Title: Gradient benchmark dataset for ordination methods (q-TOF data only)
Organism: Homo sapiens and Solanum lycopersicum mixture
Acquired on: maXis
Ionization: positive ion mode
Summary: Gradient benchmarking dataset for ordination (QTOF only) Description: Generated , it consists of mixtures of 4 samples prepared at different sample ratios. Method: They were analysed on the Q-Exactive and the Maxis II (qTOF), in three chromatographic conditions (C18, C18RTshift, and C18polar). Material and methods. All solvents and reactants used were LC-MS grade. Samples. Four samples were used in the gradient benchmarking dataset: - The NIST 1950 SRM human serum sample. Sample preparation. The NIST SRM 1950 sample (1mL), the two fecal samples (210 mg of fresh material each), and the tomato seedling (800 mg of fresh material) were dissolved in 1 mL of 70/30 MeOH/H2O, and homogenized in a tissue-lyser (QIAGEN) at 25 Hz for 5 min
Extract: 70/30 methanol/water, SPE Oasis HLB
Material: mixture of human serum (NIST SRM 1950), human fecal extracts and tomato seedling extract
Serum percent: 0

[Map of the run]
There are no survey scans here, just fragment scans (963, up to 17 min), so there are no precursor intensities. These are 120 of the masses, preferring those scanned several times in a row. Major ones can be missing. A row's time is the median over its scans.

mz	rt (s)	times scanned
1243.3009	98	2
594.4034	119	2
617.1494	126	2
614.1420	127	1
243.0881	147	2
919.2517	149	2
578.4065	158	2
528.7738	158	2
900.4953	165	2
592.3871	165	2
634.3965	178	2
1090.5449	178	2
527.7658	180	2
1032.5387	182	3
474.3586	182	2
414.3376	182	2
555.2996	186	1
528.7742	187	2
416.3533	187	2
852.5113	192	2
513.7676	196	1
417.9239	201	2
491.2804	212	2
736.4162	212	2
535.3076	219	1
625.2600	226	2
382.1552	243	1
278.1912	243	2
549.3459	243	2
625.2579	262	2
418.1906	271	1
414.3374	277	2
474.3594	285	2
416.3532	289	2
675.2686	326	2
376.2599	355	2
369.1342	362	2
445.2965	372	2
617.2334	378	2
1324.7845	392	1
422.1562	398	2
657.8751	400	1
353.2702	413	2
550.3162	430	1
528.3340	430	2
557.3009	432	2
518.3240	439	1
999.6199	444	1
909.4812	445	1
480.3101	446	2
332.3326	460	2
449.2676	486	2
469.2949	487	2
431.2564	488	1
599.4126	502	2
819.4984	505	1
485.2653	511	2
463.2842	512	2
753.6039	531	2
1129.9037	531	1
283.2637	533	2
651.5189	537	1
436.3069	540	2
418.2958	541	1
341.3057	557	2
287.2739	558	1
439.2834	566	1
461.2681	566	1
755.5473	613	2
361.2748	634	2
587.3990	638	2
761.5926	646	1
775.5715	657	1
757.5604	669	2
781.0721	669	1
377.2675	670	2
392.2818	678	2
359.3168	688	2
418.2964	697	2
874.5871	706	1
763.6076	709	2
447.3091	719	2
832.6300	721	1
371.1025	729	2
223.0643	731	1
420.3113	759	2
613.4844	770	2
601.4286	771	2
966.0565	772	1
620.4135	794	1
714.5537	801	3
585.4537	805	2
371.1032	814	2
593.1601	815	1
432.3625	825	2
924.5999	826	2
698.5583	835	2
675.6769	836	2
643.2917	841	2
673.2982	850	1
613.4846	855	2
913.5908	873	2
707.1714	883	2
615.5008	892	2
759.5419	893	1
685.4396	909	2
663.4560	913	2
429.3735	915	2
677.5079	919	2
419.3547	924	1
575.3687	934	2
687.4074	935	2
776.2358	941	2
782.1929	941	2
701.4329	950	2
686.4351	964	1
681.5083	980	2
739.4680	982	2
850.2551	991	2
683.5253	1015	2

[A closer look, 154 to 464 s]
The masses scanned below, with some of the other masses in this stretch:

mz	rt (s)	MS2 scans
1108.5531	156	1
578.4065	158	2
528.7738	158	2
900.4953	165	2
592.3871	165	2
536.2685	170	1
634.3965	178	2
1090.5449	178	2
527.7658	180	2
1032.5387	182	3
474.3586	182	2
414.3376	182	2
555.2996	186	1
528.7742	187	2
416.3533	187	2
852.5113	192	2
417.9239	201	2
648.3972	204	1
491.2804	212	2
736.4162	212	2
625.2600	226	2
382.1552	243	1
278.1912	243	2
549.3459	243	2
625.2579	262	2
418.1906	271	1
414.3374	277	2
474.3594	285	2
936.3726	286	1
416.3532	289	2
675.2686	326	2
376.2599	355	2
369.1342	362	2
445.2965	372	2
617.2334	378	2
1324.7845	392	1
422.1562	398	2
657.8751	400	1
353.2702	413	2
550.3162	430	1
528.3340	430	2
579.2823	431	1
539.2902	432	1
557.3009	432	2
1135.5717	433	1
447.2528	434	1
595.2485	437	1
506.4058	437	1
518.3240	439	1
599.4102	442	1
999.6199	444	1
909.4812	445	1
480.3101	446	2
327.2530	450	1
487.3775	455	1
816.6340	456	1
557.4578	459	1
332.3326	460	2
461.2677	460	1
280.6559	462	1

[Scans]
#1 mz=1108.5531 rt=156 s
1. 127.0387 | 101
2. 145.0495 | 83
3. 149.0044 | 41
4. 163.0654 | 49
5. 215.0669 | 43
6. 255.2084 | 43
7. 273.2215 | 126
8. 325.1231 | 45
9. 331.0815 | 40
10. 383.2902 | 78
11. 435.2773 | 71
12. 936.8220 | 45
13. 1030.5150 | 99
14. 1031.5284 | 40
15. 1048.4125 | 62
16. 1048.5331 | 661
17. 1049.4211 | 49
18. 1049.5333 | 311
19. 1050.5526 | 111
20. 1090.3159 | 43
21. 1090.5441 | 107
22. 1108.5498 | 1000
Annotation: Ion formula probably C52H86NO24+. Another ion of the same compound would help confirm this. (p = 0.67).
Peak assignments: 127.0387 C6H7O3+; 145.0495 C6H9O4+; 273.2215 C19H29O+; 325.1231 C23H17O2+; 331.0815 C17H15O7+; 435.2773 C28H37NO3+•; 1030.5150 C47H82O24+•; 1031.5284 C47H83O24+ (loss of C5H3N); 1048.5331 C50H82NO22+ (loss of C2H4O2); 1050.5526 C50H84NO22+ (loss of C2H2O2); 1090.5441 C52H84NO23+ (loss of H2O); 1108.5498 C52H86NO24+ precursor

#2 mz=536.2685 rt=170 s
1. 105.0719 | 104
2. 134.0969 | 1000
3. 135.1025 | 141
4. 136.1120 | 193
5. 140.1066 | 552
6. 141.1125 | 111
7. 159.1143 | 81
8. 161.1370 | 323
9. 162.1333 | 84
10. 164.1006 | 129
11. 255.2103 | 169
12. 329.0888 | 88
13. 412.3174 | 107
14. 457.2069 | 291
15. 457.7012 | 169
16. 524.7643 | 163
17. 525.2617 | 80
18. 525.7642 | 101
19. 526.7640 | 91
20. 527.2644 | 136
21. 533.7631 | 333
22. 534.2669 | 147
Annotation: By mass alone: 136.1120 C9H14N+, 134.0969 C9H12N+. No confident formula. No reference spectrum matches.

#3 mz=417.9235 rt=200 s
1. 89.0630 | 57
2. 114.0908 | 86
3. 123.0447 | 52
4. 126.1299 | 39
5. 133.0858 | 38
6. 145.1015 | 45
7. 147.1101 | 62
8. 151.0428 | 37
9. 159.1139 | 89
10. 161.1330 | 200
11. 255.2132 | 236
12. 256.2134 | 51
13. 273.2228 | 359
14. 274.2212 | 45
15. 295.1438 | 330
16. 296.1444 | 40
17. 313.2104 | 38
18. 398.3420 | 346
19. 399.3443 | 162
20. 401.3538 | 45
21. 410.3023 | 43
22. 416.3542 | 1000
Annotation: By mass alone: 161.1330 C12H17+, 123.0447 C7H7O2+. No confident formula. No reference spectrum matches.

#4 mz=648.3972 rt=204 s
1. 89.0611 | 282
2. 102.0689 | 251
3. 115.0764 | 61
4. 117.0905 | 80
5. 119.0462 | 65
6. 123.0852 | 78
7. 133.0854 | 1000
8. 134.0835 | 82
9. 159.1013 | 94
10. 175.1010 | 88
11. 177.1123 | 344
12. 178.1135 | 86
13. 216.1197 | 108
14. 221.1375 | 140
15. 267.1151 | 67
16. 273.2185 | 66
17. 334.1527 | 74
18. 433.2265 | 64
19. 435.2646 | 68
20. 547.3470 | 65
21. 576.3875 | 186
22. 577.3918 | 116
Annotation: Ion formula probably C32H58NO12+. (p = 0.80).
Peak assignments: 117.0905 C6H13O2+; 133.0854 C6H13O3+; 159.1013 C8H15O3+; 177.1123 C8H17O4+; 221.1375 C10H21O5+; 433.2265 C17H37O12+; 547.3470 C28H51O10+; 577.3918 C30H57O10+ (loss of C2HNO2)

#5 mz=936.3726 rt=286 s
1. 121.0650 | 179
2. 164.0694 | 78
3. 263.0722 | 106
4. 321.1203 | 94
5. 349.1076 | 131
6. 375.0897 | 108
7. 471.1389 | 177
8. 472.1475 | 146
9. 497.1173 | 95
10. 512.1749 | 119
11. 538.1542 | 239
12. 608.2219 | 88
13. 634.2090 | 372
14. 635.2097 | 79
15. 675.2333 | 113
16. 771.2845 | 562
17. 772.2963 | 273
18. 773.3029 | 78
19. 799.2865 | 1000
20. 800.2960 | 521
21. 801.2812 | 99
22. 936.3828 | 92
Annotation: [M+H]+ of C54H53N3O12; a weak lead is COc1cc(C=C(Oc2cc3c(cc2OC)C=C(C(=O)NCCc2ccc(O)cc2)C(C(=O)NCCc2ccc(O)cc2)C3c2ccc(O)c(OC)c2)C(=O)NCCc2ccc(O)cc2)ccc1O or something close to it. (p = 0.52).
Peak assignments: 121.0650 C8H9O+; 263.0722 C5H15N2O10+; 538.1542 C37H20N3O2+; 634.2090 C37H32NO9+; 675.2333 C39H35N2O9+; 771.2845 C52H39N2O5+; 800.2960 C49H42N3O8+; 801.2812 C49H41N2O9+
Ranked candidates for C54H53N3O12 [M+H]+: COc1cc(C=C(Oc2cc3c(cc2OC)C=C(C(=O)NCCc2ccc(O)cc2)C(C(=O)NCCc2ccc(O)cc2)C3c2ccc(O)c(OC)c2)C(=O)NCCc2ccc(O)cc2)ccc1O (0.26); COc1cc(C2Oc3c(OC)cc(C=C(Oc4ccc(C=CC(=O)NCCc5ccc(O)cc5)cc4OC)C(=O)NCCc4ccc(O)cc4)cc3C2C(=O)NCCc2ccc(O)cc2)ccc1O (0.08); something else (0.66)

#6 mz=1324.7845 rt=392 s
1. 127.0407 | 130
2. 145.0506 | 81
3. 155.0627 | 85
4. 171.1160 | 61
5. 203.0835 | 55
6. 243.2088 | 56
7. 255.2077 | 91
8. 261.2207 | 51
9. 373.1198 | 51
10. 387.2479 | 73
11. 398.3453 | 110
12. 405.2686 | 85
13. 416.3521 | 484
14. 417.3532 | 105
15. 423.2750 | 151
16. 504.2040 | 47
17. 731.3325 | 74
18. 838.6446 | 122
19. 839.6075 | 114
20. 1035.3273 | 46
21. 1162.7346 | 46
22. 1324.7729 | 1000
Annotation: By mass alone: 171.1160 C13H15+. No confident formula. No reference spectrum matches.

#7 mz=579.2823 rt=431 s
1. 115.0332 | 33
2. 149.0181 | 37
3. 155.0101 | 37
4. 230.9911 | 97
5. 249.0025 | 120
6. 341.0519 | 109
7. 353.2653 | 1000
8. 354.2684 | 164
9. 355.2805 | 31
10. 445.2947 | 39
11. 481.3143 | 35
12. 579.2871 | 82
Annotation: A weak lead: SQMG 16:0, C25H48O11S, [M+Na]+. (p = 0.59).
Peak assignments: 353.2653 C19H38NaO4+; 579.2871 C25H48NaO11S+ precursor

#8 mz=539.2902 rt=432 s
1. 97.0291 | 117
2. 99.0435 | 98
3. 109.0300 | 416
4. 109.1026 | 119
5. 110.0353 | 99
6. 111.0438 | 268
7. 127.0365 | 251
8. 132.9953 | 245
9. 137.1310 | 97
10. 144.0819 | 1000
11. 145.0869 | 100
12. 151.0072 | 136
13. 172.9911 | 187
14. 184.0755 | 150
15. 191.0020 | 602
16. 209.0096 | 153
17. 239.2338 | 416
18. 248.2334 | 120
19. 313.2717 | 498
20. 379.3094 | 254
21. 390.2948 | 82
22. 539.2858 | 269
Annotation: Ion formula C25H47O10S+; adduct and structure open. Another ion of the same compound would help confirm this.

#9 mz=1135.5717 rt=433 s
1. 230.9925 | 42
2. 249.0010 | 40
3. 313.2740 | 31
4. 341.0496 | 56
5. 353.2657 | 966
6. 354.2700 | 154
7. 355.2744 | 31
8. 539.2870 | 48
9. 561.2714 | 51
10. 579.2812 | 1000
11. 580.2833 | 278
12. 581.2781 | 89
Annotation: Elutes with scan 7, and the two masses fit one molecule, C25H48O11S, as [M+Na]+ there and [2M+Na]+ here. That would make the ion C50H96NaO22S2+.

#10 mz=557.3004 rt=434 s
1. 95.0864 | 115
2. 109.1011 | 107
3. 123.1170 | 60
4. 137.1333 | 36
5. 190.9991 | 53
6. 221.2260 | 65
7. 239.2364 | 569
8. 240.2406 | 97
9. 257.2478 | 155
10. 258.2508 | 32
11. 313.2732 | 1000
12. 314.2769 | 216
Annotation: Comes out with scan 7, and together they fit one molecule, C25H48O11S, as [M+Na]+ there and [M+H]+ here. A weak lead: SQMG 16:0, C25H48O11S, [M+H]+. (p = 0.66).
Peak assignments: 95.0864 C7H11+; 109.1011 C8H13+; 123.1170 C9H15+; 221.2260 C16H29+; 239.2364 C16H31O+; 257.2478 C16H33O2+; 313.2732 C19H37O3+

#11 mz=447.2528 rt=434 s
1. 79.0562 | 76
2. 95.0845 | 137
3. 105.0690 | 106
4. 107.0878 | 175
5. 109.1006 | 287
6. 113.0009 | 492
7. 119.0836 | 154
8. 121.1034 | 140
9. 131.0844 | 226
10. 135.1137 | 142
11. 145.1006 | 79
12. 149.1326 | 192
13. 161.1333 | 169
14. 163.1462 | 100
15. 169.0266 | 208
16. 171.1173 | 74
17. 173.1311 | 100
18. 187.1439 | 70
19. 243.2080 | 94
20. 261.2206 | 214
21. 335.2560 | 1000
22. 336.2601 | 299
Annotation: Ion formula C22H40O7P+; adduct and structure open. A better scan would help confirm this.

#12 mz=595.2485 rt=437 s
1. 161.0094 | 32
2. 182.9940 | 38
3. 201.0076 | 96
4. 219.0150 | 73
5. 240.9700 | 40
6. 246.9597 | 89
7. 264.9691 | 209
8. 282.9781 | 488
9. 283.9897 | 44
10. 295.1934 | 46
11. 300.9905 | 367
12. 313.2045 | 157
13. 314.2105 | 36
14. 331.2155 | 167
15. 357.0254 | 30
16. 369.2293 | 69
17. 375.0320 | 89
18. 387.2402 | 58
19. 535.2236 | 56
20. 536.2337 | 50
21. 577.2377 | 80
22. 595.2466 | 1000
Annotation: Losses from the precursor: H2O to 577.2377, C2H4O2 to 535.2236. No confident formula. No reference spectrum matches.

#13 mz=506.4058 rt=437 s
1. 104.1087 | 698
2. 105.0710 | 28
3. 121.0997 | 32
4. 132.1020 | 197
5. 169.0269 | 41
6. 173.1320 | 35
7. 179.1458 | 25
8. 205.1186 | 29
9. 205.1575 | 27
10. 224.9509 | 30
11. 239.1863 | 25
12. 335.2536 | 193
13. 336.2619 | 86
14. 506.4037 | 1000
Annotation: By mass alone: 173.1320 C13H17+, 132.1020 C6H14NO2+. No confident formula. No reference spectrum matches.

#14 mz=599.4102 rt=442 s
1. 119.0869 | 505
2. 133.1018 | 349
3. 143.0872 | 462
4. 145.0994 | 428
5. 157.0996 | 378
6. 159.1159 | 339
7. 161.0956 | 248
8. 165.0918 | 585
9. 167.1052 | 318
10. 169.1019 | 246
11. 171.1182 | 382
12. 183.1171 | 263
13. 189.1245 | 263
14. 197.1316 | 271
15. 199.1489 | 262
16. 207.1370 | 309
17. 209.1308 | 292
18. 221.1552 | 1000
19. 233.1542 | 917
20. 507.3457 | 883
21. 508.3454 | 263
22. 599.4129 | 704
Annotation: Ion formula C40H55O4+; adduct and structure open. A better scan would help confirm this.

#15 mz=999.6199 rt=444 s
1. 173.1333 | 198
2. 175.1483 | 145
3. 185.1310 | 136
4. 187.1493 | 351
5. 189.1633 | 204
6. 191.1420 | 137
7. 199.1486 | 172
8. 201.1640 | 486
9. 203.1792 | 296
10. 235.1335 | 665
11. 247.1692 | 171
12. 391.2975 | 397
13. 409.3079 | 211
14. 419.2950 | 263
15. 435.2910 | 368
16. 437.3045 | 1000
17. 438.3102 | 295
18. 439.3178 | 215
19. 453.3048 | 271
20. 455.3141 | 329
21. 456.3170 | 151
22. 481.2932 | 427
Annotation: By mass alone: 173.1333 C13H17+. No confident formula. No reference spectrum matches.

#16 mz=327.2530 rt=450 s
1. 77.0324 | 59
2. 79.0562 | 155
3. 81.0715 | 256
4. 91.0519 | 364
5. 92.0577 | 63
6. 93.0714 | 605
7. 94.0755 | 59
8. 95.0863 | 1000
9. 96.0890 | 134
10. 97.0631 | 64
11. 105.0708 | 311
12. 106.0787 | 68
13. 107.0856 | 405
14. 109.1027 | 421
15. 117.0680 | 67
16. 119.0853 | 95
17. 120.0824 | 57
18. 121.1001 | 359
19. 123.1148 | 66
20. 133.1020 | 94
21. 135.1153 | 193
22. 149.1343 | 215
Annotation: By mass alone: 119.0853 C9H11+, 107.0856 C8H11+, 95.0863 C7H11+. No confident formula. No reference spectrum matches.

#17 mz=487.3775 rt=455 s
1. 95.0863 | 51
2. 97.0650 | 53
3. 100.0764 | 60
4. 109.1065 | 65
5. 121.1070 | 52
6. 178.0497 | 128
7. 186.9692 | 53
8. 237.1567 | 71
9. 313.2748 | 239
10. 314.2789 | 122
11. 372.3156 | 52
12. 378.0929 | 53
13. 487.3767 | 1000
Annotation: Ion formula probably C29H52NaO4+. Another ion of the same compound would help confirm this.

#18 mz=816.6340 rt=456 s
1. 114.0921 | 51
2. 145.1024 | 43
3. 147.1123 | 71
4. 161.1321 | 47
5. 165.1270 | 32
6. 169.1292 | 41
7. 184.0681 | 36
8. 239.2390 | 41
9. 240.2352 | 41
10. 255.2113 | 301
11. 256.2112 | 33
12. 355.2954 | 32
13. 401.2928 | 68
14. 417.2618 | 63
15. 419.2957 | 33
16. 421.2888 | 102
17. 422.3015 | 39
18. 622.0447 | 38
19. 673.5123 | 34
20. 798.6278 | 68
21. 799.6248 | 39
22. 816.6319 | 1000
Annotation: By mass alone: 161.1321 C12H17+, 147.1123 C6H15N2O2+, 114.0921 C6H12NO+. No confident formula. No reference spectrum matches.

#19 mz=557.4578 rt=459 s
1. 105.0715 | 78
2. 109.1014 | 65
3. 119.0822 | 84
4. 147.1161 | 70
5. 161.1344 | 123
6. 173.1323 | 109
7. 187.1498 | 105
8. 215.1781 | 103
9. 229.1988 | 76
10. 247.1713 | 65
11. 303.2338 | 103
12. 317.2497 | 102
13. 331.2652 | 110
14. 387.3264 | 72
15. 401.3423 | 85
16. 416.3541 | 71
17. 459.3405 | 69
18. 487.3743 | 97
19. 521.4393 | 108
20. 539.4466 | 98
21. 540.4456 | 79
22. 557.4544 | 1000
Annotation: Ion formula probably C36H61O4+.

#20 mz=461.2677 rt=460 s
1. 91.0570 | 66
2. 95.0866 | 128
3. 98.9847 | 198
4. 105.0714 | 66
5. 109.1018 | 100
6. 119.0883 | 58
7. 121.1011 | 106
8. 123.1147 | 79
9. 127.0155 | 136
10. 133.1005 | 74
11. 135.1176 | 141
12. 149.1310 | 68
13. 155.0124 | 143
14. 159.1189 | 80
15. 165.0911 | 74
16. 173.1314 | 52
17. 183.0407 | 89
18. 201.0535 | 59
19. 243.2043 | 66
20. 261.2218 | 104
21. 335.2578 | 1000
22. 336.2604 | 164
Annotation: [M+H]+ of C23H41O7P; a weak lead is CCC=CCC=CCC=CCCCCCCCC(=O)OCC(O)COP(=O)(O)OCC or something close to it. (p = 0.52).
Peak assignments: 98.9847 H4O4P+; 109.1018 C8H13+; 121.1011 C9H13+; 127.0155 C2H8O4P+; 133.1005 C10H13+; 135.1176 C10H15+; 165.0911 C10H13O2+; 183.0407 C5H12O5P+; 201.0535 C12H9O3+; 261.2218 C18H29O+; 335.2578 C21H35O3+
Ranked candidates for C23H41O7P [M+H]+: CCC=CCC=CCC=CCCCCCCCC(=O)OCC(O)COP(=O)(O)OCC (0.30); CCC=CCC=CCC=CCCCCCCCC(=O)OC(CO)COP(=O)(O)OCC (in silico) (0.04); something else (0.66)

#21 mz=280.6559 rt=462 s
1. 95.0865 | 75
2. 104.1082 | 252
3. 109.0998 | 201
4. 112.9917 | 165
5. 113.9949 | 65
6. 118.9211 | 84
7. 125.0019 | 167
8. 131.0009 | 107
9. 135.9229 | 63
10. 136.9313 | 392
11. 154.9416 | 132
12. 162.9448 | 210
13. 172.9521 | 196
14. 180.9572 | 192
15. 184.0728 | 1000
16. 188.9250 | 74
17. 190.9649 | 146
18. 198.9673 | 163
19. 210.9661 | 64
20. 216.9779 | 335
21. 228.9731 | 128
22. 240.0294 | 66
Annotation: Reads as inorganic or metal-containing ion. A better scan would help confirm this. (p = 0.78)

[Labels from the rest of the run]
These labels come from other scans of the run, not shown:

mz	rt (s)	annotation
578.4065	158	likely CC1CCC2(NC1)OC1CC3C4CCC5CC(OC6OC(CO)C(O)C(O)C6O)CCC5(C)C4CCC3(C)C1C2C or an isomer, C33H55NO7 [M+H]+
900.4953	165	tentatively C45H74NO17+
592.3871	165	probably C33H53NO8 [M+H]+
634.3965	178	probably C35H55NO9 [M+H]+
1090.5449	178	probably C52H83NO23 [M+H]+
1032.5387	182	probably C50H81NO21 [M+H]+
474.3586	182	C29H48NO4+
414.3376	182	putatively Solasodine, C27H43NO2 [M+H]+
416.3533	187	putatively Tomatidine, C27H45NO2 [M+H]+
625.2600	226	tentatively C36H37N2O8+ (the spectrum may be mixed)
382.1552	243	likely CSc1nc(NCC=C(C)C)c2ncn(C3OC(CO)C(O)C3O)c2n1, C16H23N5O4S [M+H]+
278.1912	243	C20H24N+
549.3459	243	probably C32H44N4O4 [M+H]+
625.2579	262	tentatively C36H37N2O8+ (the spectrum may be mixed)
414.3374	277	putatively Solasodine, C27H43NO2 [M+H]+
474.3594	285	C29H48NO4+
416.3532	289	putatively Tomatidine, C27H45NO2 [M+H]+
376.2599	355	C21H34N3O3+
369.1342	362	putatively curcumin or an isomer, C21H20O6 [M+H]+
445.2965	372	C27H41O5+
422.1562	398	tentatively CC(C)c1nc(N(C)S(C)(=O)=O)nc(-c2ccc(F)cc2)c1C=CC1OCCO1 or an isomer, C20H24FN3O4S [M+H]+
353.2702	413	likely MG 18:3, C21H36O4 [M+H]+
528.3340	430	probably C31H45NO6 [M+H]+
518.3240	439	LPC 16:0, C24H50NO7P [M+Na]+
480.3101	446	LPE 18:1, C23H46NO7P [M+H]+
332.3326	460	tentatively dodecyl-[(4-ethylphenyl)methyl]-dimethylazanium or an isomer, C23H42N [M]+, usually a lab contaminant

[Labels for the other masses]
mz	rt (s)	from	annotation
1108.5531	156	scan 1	tentatively C52H86NO24+
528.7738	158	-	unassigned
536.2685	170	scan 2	unassigned
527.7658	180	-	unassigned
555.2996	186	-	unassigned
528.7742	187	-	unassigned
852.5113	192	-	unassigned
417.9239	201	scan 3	unassigned
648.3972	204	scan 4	tentatively C32H58NO12+
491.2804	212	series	likely a PEG-type polymer or detergent, one of a series 44.026 Da apart in neutral mass
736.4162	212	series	likely a PEG-type polymer or detergent, one of a series 44.026 Da apart in neutral mass
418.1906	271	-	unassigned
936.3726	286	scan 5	tentatively COc1cc(C=C(Oc2cc3c(cc2OC)C=C(C(=O)NCCc2ccc(O)cc2)C(C(=O)NCCc2ccc(O)cc2)C3c2ccc(O)c(OC)c2)C(=O)NCCc2ccc(O)cc2)ccc1O or an isomer, C54H53N3O12 [M+H]+
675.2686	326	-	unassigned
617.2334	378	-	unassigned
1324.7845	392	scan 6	unassigned
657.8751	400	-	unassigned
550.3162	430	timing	probably [M+Na]+ of the molecule that gives 528.3340 (C31H45NO6)
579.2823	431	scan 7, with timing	probably [M+Na]+ of the molecule that gives 557.3009 (tentatively SQMG 16:0)
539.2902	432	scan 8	probably C25H47O10S+
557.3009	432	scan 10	tentatively SQMG 16:0, C25H48O11S [M+H]+
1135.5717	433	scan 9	tentatively C50H96NaO22S2+ (the spectrum may be mixed)
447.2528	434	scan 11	probably C22H40O7P+
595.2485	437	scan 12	unassigned
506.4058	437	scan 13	unassigned
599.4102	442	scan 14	probably C40H55O4+
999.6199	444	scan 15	unassigned
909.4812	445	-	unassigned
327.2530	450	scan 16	unassigned
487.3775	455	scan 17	tentatively C29H52NaO4+
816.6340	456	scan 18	unassigned
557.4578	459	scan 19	tentatively C36H61O4+
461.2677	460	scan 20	tentatively CCC=CCC=CCC=CCCCCCCCC(=O)OCC(O)COP(=O)(O)OCC or an isomer, C23H41O7P [M+H]+
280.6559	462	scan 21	probably an inorganic or metal-containing ion

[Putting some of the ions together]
- At 430 s, 2 masses probably come from one molecule, C31H45NO6: 528.3340 [M+H]+ and 550.3162 [M+Na]+.
- At 432 s, 2 masses probably come from one molecule, tentatively SQMG 16:0 (C25H48O11S): 557.3009 [M+H]+ and 579.2823 [M+Na]+.